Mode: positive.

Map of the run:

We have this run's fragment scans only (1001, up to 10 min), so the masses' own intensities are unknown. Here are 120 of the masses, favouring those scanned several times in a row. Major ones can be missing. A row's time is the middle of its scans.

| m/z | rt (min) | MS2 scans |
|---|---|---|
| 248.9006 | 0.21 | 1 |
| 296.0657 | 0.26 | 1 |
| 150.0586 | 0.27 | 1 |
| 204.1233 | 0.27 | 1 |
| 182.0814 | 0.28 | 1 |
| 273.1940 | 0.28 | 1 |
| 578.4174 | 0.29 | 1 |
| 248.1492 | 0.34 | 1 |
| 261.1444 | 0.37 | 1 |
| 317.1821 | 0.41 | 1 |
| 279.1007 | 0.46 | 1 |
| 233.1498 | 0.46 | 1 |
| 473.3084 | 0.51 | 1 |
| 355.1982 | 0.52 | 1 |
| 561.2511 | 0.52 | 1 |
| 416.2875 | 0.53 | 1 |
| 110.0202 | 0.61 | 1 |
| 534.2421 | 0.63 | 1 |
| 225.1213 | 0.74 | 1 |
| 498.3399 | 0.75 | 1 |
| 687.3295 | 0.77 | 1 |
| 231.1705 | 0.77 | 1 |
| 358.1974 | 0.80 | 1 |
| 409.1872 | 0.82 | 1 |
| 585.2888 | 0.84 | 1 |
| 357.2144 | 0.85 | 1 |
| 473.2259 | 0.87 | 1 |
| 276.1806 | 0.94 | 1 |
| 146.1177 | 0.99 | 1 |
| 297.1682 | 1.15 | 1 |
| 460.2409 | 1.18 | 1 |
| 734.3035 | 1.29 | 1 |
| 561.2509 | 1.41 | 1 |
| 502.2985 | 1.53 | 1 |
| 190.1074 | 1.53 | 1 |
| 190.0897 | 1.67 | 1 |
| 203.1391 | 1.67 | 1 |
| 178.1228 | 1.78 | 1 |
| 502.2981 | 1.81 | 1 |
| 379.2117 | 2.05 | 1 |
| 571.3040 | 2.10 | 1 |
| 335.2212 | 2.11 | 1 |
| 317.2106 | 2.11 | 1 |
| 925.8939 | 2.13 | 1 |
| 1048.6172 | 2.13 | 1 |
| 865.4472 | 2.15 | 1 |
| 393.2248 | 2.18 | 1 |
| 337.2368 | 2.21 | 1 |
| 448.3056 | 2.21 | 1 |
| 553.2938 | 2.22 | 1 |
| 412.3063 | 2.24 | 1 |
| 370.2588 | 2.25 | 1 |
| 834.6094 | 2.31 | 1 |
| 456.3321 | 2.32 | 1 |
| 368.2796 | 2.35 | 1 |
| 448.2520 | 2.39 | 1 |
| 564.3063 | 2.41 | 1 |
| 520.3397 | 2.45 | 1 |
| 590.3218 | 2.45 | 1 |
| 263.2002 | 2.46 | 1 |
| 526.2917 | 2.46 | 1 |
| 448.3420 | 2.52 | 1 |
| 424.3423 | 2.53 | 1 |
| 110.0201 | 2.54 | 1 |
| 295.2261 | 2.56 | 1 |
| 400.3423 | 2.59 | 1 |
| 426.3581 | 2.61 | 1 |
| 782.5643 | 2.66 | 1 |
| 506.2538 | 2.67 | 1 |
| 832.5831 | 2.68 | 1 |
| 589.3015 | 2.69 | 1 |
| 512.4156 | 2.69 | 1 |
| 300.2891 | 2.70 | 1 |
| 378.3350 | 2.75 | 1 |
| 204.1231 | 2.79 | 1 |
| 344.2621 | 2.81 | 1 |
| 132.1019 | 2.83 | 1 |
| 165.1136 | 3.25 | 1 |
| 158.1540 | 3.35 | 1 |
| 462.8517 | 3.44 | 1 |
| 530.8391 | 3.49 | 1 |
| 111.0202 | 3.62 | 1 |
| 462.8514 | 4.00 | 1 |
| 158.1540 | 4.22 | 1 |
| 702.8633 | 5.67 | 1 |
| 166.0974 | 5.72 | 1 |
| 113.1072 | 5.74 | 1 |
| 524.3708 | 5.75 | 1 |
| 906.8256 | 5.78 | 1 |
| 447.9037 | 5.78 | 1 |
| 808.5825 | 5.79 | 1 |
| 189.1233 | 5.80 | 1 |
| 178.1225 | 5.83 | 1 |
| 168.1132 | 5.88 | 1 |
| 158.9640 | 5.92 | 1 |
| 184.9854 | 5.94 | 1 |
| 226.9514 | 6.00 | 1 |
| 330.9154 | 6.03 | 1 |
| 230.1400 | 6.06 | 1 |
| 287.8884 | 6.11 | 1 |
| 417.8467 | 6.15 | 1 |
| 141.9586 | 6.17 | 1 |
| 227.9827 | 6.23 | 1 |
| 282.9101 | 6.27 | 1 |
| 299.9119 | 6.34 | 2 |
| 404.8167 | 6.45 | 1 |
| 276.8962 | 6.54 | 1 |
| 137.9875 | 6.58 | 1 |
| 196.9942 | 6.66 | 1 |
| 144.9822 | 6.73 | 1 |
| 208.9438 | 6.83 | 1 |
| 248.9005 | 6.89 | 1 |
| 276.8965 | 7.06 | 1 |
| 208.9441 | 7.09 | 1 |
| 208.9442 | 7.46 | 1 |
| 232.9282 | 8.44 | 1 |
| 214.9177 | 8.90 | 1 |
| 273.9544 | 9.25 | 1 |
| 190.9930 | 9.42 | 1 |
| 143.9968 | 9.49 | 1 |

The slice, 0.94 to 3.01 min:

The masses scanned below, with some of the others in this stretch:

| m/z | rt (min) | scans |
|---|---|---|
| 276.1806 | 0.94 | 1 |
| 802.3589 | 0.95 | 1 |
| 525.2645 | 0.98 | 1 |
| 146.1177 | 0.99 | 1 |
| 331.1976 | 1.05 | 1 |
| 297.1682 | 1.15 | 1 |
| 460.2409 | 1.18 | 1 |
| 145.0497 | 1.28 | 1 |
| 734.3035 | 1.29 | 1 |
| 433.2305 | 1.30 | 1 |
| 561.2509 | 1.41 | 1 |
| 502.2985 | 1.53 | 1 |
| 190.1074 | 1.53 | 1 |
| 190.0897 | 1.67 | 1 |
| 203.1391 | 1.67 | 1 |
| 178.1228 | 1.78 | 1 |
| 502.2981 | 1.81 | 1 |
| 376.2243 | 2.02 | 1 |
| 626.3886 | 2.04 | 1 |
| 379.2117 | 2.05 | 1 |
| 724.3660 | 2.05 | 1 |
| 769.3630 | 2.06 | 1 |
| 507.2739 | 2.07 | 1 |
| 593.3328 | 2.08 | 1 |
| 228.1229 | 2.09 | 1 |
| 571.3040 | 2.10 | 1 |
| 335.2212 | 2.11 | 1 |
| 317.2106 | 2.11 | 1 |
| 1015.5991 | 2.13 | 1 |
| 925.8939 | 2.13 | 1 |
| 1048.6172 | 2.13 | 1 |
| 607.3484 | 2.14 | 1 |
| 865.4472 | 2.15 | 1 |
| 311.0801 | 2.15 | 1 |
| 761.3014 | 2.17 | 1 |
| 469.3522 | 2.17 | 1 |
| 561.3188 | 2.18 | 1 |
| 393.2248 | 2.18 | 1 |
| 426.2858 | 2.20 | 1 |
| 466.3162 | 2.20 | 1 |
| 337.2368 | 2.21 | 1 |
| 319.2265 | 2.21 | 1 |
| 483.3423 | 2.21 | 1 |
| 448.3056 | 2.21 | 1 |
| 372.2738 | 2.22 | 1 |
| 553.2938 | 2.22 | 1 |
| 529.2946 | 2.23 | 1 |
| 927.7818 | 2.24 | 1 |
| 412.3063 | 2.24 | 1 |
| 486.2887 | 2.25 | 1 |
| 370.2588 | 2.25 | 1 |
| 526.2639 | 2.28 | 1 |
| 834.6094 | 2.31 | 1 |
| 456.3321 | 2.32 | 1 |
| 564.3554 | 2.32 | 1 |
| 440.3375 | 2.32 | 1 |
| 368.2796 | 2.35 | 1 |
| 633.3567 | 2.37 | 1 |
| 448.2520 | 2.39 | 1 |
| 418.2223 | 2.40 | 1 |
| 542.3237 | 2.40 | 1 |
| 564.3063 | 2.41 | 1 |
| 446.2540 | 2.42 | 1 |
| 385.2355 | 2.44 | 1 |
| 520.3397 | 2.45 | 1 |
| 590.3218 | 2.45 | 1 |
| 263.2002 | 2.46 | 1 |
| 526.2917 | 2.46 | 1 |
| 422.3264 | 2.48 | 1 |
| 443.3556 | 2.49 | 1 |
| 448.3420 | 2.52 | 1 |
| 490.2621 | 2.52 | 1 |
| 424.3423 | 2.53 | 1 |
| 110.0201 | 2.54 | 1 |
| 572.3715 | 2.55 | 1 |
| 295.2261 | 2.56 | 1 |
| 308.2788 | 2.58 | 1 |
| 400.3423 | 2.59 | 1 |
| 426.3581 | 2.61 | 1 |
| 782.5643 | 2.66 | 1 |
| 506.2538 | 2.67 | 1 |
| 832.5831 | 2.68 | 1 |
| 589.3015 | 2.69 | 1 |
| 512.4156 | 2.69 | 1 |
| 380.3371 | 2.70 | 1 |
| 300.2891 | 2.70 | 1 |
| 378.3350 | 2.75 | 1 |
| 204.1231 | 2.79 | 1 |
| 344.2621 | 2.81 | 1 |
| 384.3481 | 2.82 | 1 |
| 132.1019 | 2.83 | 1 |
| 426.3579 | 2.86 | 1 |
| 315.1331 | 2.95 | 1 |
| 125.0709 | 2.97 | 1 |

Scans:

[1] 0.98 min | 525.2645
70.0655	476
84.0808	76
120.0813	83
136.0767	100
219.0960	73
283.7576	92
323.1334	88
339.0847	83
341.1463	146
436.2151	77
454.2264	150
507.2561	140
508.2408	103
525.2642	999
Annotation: Likely formula C21H38N6O8 ([M+Na]+, ion C21H38N6NaO8+). Another ion of the same compound would help confirm this.
Assigned peaks:
70.0655: C4H8N+
84.0808: C5H10N+
120.0813: C8H10N+
136.0767: C8H10NO+
323.1334: C12H20N4NaO5+
341.1463: C14H21N4O6+
436.2151: C18H31N5NaO6+
454.2264: C18H33N5NaO7+
507.2561: C21H36N6NaO7+
525.2642: C21H38N6NaO8+ (precursor)

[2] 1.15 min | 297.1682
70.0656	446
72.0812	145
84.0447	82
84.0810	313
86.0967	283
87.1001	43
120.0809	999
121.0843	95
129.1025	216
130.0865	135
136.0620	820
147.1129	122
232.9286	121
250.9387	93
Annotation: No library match. No formula scored well. Low-mass fragments fit 147.1129 C6H15N2O2+, 136.0620 C5H6N5+, 130.0865 C6H12NO2+, 129.1025 C6H13N2O+, 120.0809 C8H10N+, 86.0967 C5H12N+, 84.0810 C5H10N+, 84.0447 C4H6NO+, 72.0812 C4H10N+, 70.0656 C4H8N+.

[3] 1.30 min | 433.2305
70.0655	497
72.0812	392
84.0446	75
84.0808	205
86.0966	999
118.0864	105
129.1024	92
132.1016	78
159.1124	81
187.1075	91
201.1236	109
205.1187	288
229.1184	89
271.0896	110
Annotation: Likely formula C18H32N4O8 ([M+H]+, ion C18H33N4O8+).
Assigned peaks:
70.0655: C4H8N+
72.0812: C4H10N+
84.0446: C4H6NO+
84.0808: C5H10N+
86.0966: C5H12N+
118.0864: C5H12NO2+
129.1024: C6H13N2O+
132.1016: C6H14NO2+
159.1124: C7H15N2O2+
187.1075: C8H15N2O3+
201.1236: C9H17N2O3+
205.1187: C8H17N2O4+
229.1184: C10H17N2O4+
271.0896: C6H15N4O8+

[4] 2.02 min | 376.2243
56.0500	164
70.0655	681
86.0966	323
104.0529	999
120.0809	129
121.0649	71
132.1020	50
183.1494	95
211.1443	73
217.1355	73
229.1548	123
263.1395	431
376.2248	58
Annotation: Likely formula C20H29N3O4 ([M+H]+, ion C20H30N3O4+).
Assigned peaks:
56.0500: C3H6N+
70.0655: C4H8N+
86.0966: C5H12N+
120.0809: C8H10N+
121.0649: C8H9O+
132.1020: C6H14NO2+
183.1494: C10H19N2O+
211.1443: C11H19N2O2+
229.1548: C11H21N2O3+
263.1395: C14H19N2O3+
376.2248: C20H30N3O4+ (precursor)

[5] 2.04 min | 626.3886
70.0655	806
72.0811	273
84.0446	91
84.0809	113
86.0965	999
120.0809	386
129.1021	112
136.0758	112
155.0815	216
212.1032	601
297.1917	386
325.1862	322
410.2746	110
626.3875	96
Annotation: Tentatively CCC(C)C(NC(=O)CNC(=O)C(CC(C)C)NC(=O)C1CCCN1)C(=O)NC(C(=O)NCC(=O)NCC(=O)O)C(C)CC or a related isomer (C29H51N7O8, [M+H]+). Class: Polypeptides.
Assigned peaks:
70.0655: C4H8N+
72.0811: C4H10N+
84.0446: C4H6NO+
84.0809: C5H10N+
86.0965: C5H12N+
120.0809: C8H10N+
129.1021: C6H13N2O+
136.0758: C8H10NO+
155.0815: C7H11N2O2+
212.1032: C9H14N3O3+
410.2746: C19H40NO8+
626.3875: C29H52N7O8+ (precursor)

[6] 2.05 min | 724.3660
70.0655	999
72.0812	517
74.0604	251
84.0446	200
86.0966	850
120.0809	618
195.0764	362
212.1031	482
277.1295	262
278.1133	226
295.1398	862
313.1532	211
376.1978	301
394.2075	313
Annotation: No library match. No formula scored well. Low-mass fragments fit 120.0809 C8H10N+, 86.0966 C5H12N+, 84.0446 C4H6NO+, 74.0604 C3H8NO+, 72.0812 C4H10N+, 70.0655 C4H8N+.

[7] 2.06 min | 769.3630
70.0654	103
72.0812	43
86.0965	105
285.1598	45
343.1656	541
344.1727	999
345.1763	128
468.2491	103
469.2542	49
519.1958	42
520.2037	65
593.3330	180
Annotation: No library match. No formula scored well. Mass differences fit C6H8O6 to 593.3330. Low-mass fragments fit 86.0965 C5H12N+, 70.0654 C4H8N+.

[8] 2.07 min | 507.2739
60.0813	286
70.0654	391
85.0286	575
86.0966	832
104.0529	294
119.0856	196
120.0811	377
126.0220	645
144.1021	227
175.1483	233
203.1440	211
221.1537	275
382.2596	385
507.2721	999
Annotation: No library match. Ranked ion formulas (unconfirmed): C23H43N2O8S+, score 0.11. Low-mass fragments fit 144.1021 C7H14NO2+, 120.0811 C8H10N+, 119.0856 C9H11+, 86.0966 C5H12N+, 85.0286 C4H5O2+, 70.0654 C4H8N+, 60.0813 C3H10N+.

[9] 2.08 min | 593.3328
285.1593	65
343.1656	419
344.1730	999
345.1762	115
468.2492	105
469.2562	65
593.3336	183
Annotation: Likely formula C33H44N4O6 ([M+H]+, ion C33H45N4O6+). Class: Tetrapyrroles and derivatives.
Possible structures for C33H44N4O6 [M+H]+ (probability):
CCC1=C(C)C(Cc2[nH]c(C=C3N=C(CC4NC(=O)C(C)C4CC)C(C)=C3CCC(=O)O)c(CCC(=O)O)c2C)NC1=O (in silico), p=0.16
other, p=0.84
Assigned peaks:
285.1593: C17H21N2O2+
343.1656: C19H23N2O4+
344.1730: C19H24N2O4+•
468.2492: C26H34N3O5+
593.3336: C33H45N4O6+ (precursor)

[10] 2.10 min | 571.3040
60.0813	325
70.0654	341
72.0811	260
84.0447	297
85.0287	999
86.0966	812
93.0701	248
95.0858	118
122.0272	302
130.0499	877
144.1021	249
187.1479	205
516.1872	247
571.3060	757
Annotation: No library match. Ranked ion formulas (unconfirmed): C28H47N2O8S+, score 0.26. Low-mass fragments fit 144.1021 C7H14NO2+, 130.0499 C5H8NO3+, 95.0858 C7H11+, 93.0701 C7H9+, 86.0966 C5H12N+, 85.0287 C4H5O2+, 84.0447 C4H6NO+, 72.0811 C4H10N+, 70.0654 C4H8N+, 60.0813 C3H10N+.

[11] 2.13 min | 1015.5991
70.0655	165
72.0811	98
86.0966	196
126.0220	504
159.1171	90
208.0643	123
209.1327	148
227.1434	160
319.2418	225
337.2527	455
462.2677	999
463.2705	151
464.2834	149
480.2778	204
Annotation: Likely formula C28H40N4O4 ([2M+Na]+, ion C56H80N8NaO8+). Another ion of the same compound would help confirm this.
Assigned peaks:
70.0655: C4H8N+
72.0811: C4H10N+
86.0966: C5H12N+
159.1171: C12H15+
208.0643: C13H8N2O+•
209.1327: C16H17+
227.1434: C16H19O+
319.2418: C24H31+
337.2527: C24H33O+

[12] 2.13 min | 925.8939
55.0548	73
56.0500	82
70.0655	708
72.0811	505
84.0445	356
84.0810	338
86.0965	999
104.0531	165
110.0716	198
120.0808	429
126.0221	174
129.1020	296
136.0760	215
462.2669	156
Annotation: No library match. No formula scored well. Low-mass fragments fit 136.0760 C8H10NO+, 120.0808 C8H10N+, 86.0965 C5H12N+, 84.0810 C5H10N+, 84.0445 C4H6NO+, 72.0811 C4H10N+, 70.0655 C4H8N+, 56.0500 C3H6N+, 55.0548 C4H7+.

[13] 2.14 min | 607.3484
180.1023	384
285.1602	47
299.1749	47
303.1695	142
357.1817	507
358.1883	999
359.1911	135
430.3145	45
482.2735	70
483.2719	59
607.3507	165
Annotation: Tentative composition C34H47N4O6+.
Possible structures for C34H46N4O6 [M+H]+ (probability):
CCC1=C(C)C(Cc2[nH]c(C=C3N=C(CC4NC(=O)C(C)C4CC)C(C)=C3CCC(=O)O)c(CCC(=O)OC)c2C)NC1=O (in silico), p=0.14
CCC1=C(C)C(Cc2[nH]c(C=C3N=C(CC4NC(=O)C(C)C4CC)C(C)=C3CCC(=O)OC)c(CCC(=O)O)c2C)NC1=O (in silico), p=0.03
other, p=0.83
Assigned peaks:
180.1023: C10H14NO2+
285.1602: C17H21N2O2+
299.1749: C18H23N2O2+
303.1695: C17H23N2O3+
357.1817: C20H25N2O4+
358.1883: C20H26N2O4+•
607.3507: C34H47N4O6+ (precursor)

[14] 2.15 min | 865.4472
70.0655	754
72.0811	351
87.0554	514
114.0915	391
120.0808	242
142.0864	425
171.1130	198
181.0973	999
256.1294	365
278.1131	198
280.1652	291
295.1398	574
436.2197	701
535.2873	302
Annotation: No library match. No formula scored well. Low-mass fragments fit 171.1130 C8H15N2O2+, 142.0864 C7H12NO2+, 120.0808 C8H10N+, 114.0915 C6H12NO+, 87.0554 C3H7N2O+, 72.0811 C4H10N+, 70.0655 C4H8N+.

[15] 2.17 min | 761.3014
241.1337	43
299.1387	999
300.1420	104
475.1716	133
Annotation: Tentative composition C39H45N4O12+.
Assigned peaks:
241.1337: C15H17N2O+
299.1387: C17H19N2O3+
475.1716: C23H27N2O9+

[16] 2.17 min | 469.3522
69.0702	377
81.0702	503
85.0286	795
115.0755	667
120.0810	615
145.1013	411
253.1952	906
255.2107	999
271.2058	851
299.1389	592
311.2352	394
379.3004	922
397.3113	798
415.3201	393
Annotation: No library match. Ranked ion formulas (unconfirmed): C27H49O6+, score 0.43. Mass differences fit 3 H2O to 415.3201. Low-mass fragments fit 145.1013 C11H13+, 120.0810 C8H10N+, 115.0755 C6H11O2+, 85.0286 C4H5O2+, 81.0702 C6H9+, 69.0702 C5H9+.

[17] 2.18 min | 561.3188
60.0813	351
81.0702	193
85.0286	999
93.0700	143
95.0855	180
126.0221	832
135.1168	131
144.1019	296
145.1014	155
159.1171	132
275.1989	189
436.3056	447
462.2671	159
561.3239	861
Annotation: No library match. No formula scored well. Low-mass fragments fit 159.1171 C12H15+, 145.1014 C11H13+, 135.1168 C10H15+, 95.0855 C7H11+, 93.0700 C7H9+, 85.0286 C4H5O2+, 81.0702 C6H9+, 60.0813 C3H10N+.

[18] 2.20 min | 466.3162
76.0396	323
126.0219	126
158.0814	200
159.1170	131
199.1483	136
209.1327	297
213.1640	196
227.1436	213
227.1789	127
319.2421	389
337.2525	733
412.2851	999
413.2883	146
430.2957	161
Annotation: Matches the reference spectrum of glycocholic acid. Formula C26H43NO6, ion [M+H]+, structure CC(CCC(=O)NCC(=O)O)C1CCC2C3C(O)CC4CC(O)CCC4(C)C3CC(O)C12C. Class: Lipids and lipid-like molecules / Steroids and steroid derivatives.
Assigned peaks:
76.0396: C2H6NO2+
158.0814: C7H12NO3+
159.1170: C12H15+
199.1483: C15H19+
209.1327: C16H17+
213.1640: C16H21+
227.1436: C16H19O+
227.1789: C17H23+
319.2421: C24H31+
337.2525: C24H33O+
412.2851: C26H38NO3+
430.2957: C26H40NO4+

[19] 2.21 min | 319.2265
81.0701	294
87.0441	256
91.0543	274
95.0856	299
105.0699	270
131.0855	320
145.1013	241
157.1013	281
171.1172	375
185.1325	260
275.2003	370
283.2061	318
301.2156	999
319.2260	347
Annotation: Ion formula C20H31O3+; adduct and structure open.
Assigned peaks:
81.0701: C6H9+
87.0441: C4H7O2+
91.0543: C7H7+
95.0856: C7H11+
105.0699: C8H9+
131.0855: C10H11+
145.1013: C11H13+
157.1013: C12H13+
171.1172: C13H15+
185.1325: C14H17+
275.2003: C18H27O2+
283.2061: C20H27O+
301.2156: C20H29O2+
319.2260: C20H31O3+ (precursor)

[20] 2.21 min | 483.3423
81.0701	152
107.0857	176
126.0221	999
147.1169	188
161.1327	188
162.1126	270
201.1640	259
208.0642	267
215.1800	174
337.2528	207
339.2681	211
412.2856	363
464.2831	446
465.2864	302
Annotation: Elutes with scan 18, and the two masses fit one molecule, C26H43NO6, as [M+H]+ there and [M+NH4]+ here. So this ion is probably C26H47N2O6+.
Possible structures for C26H43NO6 [M+NH4]+ (probability):
glycohyocholic acid, CC(CCC(=O)NCC(=O)O)C1CCC2C3C(O)C(O)C4CC(O)CCC4(C)C3CCC12C, p=0.15
CC(CCC(=O)NCC(=O)O)C1CCC2C3(O)CCC4CC(O)CCC4(C)C3CC(O)C12C, p=0.07
glycocholic acid, CC(CCC(=O)NCC(=O)O)C1CCC2C3C(O)CC4CC(O)CCC4(C)C3CC(O)C12C, p=0.06
CC(CCC(=O)NCC(=O)O)C1CCC2C3CC(O)C4CC(O)CCC4(C)C3CC(O)C12C, p=0.04
other, p=0.68
Assigned peaks:
81.0701: C6H9+
107.0857: C8H11+
147.1169: C11H15+
161.1327: C12H17+
162.1126: C7H16NO3+
201.1640: C15H21+
215.1800: C16H23+
337.2528: C24H33O+
339.2681: C24H35O+
412.2856: C26H38NO3+

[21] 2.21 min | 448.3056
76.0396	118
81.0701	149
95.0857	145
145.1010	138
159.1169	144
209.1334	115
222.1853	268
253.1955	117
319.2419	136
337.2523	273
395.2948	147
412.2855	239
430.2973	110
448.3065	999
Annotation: Ion formula C26H42NO5+; adduct and structure open. Class: Steroids and steroid derivatives.
Assigned peaks:
76.0396: C2H6NO2+
81.0701: C6H9+
95.0857: C7H11+
145.1010: C11H13+
159.1169: C12H15+
209.1334: C16H17+
222.1853: C14H24NO+
253.1955: C19H25+
319.2419: C24H31+
337.2523: C24H33O+
412.2855: C26H38NO3+
430.2973: C26H40NO4+
448.3065: C26H42NO5+ (precursor)

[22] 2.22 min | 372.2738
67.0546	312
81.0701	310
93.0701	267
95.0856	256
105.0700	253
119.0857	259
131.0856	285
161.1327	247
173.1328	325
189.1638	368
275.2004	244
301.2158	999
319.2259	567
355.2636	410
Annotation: Tentatively 13,14-dihydro-15-keto-PGF2alpha (LMFA03010027), CCCCCC(=O)CCC1C(O)CC(O)C1CC=CCCCC(=O)O or a related isomer (C20H34O5, [M+NH4]+).
Possible structures for C20H34O5 [M+NH4]+ (probability):
13,14-dihydro-15-keto-PGF2alpha (LMFA03010027), CCCCCC(=O)CCC1C(O)CC(O)C1CC=CCCCC(=O)O, p=0.39
6-beta-Prostaglandin I1, CCCCCC(O)C=CC1C(O)CC2OC(CCCCC(=O)O)CC21, p=0.20
other, p=0.41
Assigned peaks:
67.0546: C5H7+
81.0701: C6H9+
93.0701: C7H9+
95.0856: C7H11+
105.0700: C8H9+
119.0857: C9H11+
131.0856: C10H11+
161.1327: C12H17+
173.1328: C13H17+
189.1638: C14H21+
275.2004: C18H27O2+
301.2158: C20H29O2+
319.2259: C20H31O3+

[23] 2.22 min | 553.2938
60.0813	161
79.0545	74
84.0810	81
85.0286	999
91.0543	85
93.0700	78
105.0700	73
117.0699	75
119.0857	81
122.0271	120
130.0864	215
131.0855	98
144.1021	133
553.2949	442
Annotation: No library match. Ranked ion formulas (unconfirmed): C28H45N2O7S+, score 0.43. Low-mass fragments fit 144.1021 C7H14NO2+, 131.0855 C10H11+, 130.0864 C6H12NO2+, 119.0857 C9H11+, 117.0699 C9H9+, 105.0700 C8H9+, 93.0700 C7H9+, 91.0543 C7H7+, 85.0286 C4H5O2+, 84.0810 C5H10N+, 79.0545 C6H7+, 60.0813 C3H10N+.

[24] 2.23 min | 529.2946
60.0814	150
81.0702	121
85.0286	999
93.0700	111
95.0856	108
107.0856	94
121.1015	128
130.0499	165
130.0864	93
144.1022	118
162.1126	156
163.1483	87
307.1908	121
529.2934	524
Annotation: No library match. Ranked ion formulas (unconfirmed): C26H45N2O7S+, score 0.61. Under C26H45N2O7S+: peaks explained: 307.1908 C18H27O4+, 163.1483 C12H19+, 162.1126 C7H16NO3+, 144.1022 C7H14NO2+, 130.0864 C6H12NO2+, 130.0499 C5H8NO3+, 121.1015 C9H13+, 107.0856 C8H11+, 95.0856 C7H11+, 93.0700 C7H9+, 85.0286 C4H5O2+, 81.0702 C6H9+, 60.0814 C3H10N+.

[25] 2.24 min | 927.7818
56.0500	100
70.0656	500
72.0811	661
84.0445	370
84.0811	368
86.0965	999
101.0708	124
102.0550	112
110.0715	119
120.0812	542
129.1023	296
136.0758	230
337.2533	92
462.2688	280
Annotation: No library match. No formula scored well. Low-mass fragments fit 136.0758 C8H10NO+, 129.1023 C6H13N2O+, 120.0812 C8H10N+, 110.0715 C5H8N3+, 102.0550 C4H8NO2+, 101.0708 C4H9N2O+, 86.0965 C5H12N+, 84.0811 C5H10N+, 84.0445 C4H6NO+, 72.0811 C4H10N+, 70.0656 C4H8N+, 56.0500 C3H6N+.

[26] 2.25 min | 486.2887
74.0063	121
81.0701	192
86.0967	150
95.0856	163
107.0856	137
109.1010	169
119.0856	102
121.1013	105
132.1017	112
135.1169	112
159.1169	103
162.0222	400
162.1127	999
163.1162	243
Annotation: Tentative composition C25H44NO6S+.
Assigned peaks:
74.0063: C2H4NS+
81.0701: C6H9+
86.0967: C5H12N+
95.0856: C7H11+
107.0856: C8H11+
109.1010: C8H13+
119.0856: C9H11+
121.1013: C9H13+
132.1017: C6H14NO2+
135.1169: C10H15+
159.1169: C12H15+
162.0222: C5H8NO3S+
162.1127: C7H16NO3+

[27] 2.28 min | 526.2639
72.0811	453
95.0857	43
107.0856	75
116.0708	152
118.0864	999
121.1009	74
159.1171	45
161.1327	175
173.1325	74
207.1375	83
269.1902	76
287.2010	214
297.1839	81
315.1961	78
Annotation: Tentative composition C26H40NO10+.
Assigned peaks:
72.0811: C4H10N+
95.0857: C7H11+
107.0856: C8H11+
116.0708: C5H10NO2+
118.0864: C5H12NO2+
121.1009: C9H13+
159.1171: C12H15+
161.1327: C12H17+
173.1325: C13H17+
207.1375: C13H19O2+
269.1902: C19H25O+
287.2010: C19H27O2+
297.1839: C20H25O2+
315.1961: C20H27O3+

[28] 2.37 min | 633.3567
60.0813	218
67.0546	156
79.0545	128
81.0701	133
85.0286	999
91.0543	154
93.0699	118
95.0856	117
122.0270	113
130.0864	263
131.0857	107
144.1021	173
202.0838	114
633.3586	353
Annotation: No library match. Ranked ion formulas (unconfirmed): C34H53N2O7S+, score 0.28. Low-mass fragments fit 144.1021 C7H14NO2+, 131.0857 C10H11+, 130.0864 C6H12NO2+, 95.0856 C7H11+, 93.0699 C7H9+, 91.0543 C7H7+, 85.0286 C4H5O2+, 81.0701 C6H9+, 79.0545 C6H7+, 67.0546 C5H7+, 60.0813 C3H10N+.

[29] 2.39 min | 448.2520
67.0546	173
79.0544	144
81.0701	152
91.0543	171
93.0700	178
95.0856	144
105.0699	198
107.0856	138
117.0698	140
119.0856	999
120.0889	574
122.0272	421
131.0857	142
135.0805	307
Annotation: Tentative composition C25H38NO4S+.
Assigned peaks:
67.0546: C5H7+
79.0544: C6H7+
81.0701: C6H9+
91.0543: C7H7+
93.0700: C7H9+
95.0856: C7H11+
105.0699: C8H9+
107.0856: C8H11+
117.0698: C9H9+
119.0856: C9H11+
122.0272: C3H8NO2S+
131.0857: C10H11+
135.0805: C9H11O+

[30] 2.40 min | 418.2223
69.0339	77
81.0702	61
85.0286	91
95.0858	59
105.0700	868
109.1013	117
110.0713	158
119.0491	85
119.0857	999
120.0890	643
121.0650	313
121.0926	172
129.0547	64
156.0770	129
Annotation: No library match. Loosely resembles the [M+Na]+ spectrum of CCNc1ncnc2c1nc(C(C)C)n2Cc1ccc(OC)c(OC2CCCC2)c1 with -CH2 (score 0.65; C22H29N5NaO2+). No formula scored well. Low-mass fragments fit 156.0770 C6H10N3O2+, 129.0547 C6H9O3+, 121.0650 C8H9O+, 119.0857 C9H11+, 110.0713 C5H8N3+, 109.1013 C8H13+, 105.0700 C8H9+, 95.0858 C7H11+, 85.0286 C4H5O2+, 81.0702 C6H9+, 69.0339 C4H5O+.

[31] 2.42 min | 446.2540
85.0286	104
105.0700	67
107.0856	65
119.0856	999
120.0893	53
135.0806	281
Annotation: Likely formula C25H32O6 ([M+NH4]+, ion C25H36NO6+).
Possible structures for C25H32O6 [M+NH4]+ (probability):
Cc1ccc(C2OC(C(O)CO)C3OC(c4ccc(C)c(C)c4)OC(C)C3O2)cc1C, p=0.13
Cc1ccc(C2OC3COC(c4ccc(C(C)C)cc4)OC3C(C(O)CO)O2)cc1C, p=0.09
Cc1ccc(C2OCC3OC(c4ccc(C(C)C)cc4)OC(C(O)CO)C3O2)cc1C, p=0.05
other, p=0.73
Assigned peaks:
85.0286: C4H5O2+
105.0700: C8H9+
107.0856: C8H11+
119.0856: C9H11+
135.0806: C9H11O+

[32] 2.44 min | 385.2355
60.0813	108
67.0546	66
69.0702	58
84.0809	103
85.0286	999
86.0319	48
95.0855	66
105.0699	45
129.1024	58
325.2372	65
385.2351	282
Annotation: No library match. No formula scored well. Low-mass fragments fit 129.1024 C6H13N2O+, 95.0855 C7H11+, 85.0286 C4H5O2+, 84.0809 C5H10N+, 69.0702 C5H9+, 67.0546 C5H7+, 60.0813 C3H10N+.

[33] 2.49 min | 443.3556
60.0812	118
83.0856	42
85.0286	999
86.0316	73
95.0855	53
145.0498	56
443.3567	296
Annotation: Likely the lipid CAR 18:1;O (C25H47NO5, [M+H]+). The selected precursor is its M+1 isotope peak.

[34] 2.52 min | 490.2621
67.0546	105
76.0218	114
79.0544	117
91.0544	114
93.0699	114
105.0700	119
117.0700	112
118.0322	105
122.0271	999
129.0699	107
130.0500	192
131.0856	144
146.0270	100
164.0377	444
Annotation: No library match. Ranked ion formulas (unconfirmed): C27H40NO5S+, score 0.80. Under C27H40NO5S+: peaks explained: 164.0377 C5H10NO3S+, 146.0270 C5H8NO2S+, 131.0856 C10H11+, 130.0500 C5H8NO3+, 129.0699 C10H9+, 122.0271 C3H8NO2S+, 118.0322 C4H8NOS+, 117.0700 C9H9+, 105.0700 C8H9+, 93.0699 C7H9+, 91.0544 C7H7+, 79.0544 C6H7+, 76.0218 C2H6NS+, 67.0546 C5H7+.

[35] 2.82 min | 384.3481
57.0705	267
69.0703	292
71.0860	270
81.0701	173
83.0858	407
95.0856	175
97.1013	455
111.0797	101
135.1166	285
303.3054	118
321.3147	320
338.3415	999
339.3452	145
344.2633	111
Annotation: Likely formula C23H45NO3 ([M+H]+, ion C23H46NO3+).
Assigned peaks:
57.0705: C4H9+
69.0703: C5H9+
71.0860: C5H11+
81.0701: C6H9+
83.0858: C6H11+
95.0856: C7H11+
97.1013: C7H13+
111.0797: C7H11O+
135.1166: C10H15+
303.3054: C22H39+
321.3147: C22H41O+
338.3415: C22H44NO+

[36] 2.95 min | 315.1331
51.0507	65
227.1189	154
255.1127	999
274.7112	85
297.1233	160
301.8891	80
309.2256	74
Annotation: Likely formula C17H18N2O4 ([M+H]+, ion C17H19N2O4+).
Possible structures for C17H18N2O4 [M+H]+ (probability):
DMCM, CCc1c(C(=O)OC)ncc2[nH]c3cc(OC)c(OC)cc3c12, p=0.17
other, p=0.83
Assigned peaks:
227.1189: C14H15N2O+
255.1127: C15H15N2O2+
297.1233: C17H17N2O3+

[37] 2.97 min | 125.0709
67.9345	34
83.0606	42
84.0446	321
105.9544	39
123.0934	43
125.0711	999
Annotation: Ion formula C6H9N2O+; adduct and structure open.
Assigned peaks:
83.0606: C4H7N2+
84.0446: C4H6NO+
125.0711: C6H9N2O+ (precursor)

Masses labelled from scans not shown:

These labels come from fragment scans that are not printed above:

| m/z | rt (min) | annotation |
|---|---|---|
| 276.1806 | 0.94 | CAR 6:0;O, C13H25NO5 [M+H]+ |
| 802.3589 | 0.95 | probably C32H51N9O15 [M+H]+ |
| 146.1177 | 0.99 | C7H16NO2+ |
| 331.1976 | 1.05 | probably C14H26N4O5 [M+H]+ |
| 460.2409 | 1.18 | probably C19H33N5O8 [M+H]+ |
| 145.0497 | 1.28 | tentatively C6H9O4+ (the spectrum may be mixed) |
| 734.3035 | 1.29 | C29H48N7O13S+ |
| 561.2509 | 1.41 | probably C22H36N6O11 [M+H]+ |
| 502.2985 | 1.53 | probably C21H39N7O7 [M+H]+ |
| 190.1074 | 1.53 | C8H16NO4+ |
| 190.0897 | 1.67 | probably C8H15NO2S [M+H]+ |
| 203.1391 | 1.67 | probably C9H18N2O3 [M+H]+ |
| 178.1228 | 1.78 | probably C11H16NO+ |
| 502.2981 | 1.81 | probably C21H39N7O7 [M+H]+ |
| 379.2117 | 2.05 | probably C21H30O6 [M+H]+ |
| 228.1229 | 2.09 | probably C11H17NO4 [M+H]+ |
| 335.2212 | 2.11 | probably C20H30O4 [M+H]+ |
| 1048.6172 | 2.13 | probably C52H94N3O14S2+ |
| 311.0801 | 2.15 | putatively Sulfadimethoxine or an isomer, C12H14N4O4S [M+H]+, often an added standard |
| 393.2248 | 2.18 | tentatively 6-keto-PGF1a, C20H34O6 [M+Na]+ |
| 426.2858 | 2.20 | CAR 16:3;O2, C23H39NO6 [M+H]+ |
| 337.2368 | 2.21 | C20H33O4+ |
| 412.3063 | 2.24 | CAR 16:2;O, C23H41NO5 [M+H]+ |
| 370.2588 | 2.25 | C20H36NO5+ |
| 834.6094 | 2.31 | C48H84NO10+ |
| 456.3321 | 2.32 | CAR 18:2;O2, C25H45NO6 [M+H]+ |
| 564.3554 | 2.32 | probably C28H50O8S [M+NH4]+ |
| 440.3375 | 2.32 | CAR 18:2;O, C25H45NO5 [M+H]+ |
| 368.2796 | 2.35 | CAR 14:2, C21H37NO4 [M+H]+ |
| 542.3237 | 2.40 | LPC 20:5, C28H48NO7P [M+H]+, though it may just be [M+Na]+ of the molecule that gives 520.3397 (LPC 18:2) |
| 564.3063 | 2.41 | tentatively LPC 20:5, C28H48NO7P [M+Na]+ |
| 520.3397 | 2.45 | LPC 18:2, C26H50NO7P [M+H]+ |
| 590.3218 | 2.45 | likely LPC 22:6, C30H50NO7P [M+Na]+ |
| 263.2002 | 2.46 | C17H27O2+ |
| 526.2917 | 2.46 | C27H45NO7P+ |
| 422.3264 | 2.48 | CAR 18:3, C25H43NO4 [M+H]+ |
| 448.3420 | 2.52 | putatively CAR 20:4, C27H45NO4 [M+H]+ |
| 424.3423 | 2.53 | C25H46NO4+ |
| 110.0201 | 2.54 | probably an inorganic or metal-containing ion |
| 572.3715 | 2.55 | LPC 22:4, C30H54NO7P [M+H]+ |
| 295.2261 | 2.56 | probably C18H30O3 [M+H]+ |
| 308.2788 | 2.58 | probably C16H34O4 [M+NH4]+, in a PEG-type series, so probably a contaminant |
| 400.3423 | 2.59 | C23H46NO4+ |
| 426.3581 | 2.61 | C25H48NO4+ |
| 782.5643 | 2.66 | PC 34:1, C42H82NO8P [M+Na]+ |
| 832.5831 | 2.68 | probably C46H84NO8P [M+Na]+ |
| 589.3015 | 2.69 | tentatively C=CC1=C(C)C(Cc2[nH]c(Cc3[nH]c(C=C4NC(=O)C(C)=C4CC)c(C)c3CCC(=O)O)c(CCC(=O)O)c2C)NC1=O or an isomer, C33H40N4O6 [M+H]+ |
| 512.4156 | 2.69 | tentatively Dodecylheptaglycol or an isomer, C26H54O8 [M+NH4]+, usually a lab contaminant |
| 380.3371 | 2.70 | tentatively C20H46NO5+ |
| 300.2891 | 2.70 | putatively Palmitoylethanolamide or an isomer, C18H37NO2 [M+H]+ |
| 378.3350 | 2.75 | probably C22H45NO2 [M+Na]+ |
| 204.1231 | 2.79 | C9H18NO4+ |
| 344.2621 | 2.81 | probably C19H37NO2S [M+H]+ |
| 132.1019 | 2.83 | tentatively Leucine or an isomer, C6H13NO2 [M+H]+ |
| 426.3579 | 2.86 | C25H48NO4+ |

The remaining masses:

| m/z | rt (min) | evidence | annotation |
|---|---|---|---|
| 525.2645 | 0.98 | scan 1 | probably C21H38N6O8 [M+Na]+ |
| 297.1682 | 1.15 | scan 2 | unassigned |
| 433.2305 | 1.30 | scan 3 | probably C18H32N4O8 [M+H]+ |
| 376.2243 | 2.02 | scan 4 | probably C20H29N3O4 [M+H]+ |
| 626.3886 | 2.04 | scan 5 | tentatively CCC(C)C(NC(=O)CNC(=O)C(CC(C)C)NC(=O)C1CCCN1)C(=O)NC(C(=O)NCC(=O)NCC(=O)O)C(C)CC or an isomer, C29H51N7O8 [M+H]+ |
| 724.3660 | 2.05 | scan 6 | unassigned |
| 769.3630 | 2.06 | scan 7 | unassigned |
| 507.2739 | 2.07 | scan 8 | unassigned |
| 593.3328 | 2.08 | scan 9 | probably C33H44N4O6 [M+H]+ |
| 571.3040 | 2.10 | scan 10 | unassigned |
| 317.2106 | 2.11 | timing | probably [M+H-H2O]+ of the molecule that gives 335.2212 (C20H30O4) |
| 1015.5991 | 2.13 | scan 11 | probably C28H40N4O4 [2M+Na]+ |
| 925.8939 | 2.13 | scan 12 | unassigned |
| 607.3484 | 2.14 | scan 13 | tentatively C34H47N4O6+ |
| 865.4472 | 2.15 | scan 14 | unassigned |
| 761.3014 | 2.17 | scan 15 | tentatively C39H45N4O12+ |
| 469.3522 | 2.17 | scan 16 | unassigned |
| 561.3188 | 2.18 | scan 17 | unassigned |
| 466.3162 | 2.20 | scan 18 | putatively glycocholic acid, C26H43NO6 [M+H]+ |
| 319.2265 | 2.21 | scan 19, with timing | probably [M+H-2H2O]+ of the molecule that gives 372.2738 (C20H34O5) |
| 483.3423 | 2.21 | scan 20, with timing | probably [M+NH4]+ of the molecule that gives 466.3162 (putatively glycocholic acid) |
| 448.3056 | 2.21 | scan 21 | C26H42NO5+ |
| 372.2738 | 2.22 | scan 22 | tentatively 13,14-dihydro-15-keto-PGF2alpha (LMFA03010027) or an isomer, C20H34O5 [M+NH4]+ |
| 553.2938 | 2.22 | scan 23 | unassigned |
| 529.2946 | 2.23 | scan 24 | unassigned |
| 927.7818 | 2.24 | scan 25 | unassigned |
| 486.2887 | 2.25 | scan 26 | tentatively C25H44NO6S+ |
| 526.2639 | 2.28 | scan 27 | tentatively C26H40NO10+ |
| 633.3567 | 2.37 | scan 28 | unassigned |
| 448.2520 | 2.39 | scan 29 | tentatively C25H38NO4S+ |
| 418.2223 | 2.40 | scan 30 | unassigned |
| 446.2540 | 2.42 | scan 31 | probably C25H32O6 [M+NH4]+ |
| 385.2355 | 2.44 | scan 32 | unassigned |
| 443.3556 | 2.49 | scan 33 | perhaps an isotope peak of C25H48NO5+ |
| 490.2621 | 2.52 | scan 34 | unassigned |
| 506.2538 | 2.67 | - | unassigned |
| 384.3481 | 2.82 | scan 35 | probably C23H45NO3 [M+H]+ |
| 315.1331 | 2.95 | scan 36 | probably C17H18N2O4 [M+H]+ |
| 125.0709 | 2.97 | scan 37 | C6H9N2O+ |

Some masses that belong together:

- At 2.11 min, 2 masses probably come from one molecule, C20H30O4: 335.2212 [M+H]+ and 317.2106 [M+H-H2O]+.
- At 2.20 min, 2 masses probably come from one molecule, putatively glycocholic acid (C26H43NO6): 466.3162 [M+H]+ and 483.3423 [M+NH4]+.
- At 2.22 min, 2 masses probably come from one molecule, tentatively 13,14-dihydro-15-keto-PGF2alpha (LMFA03010027) or an isomer (C20H34O5): 372.2738 [M+NH4]+ and 319.2265 [M+H-2H2O]+.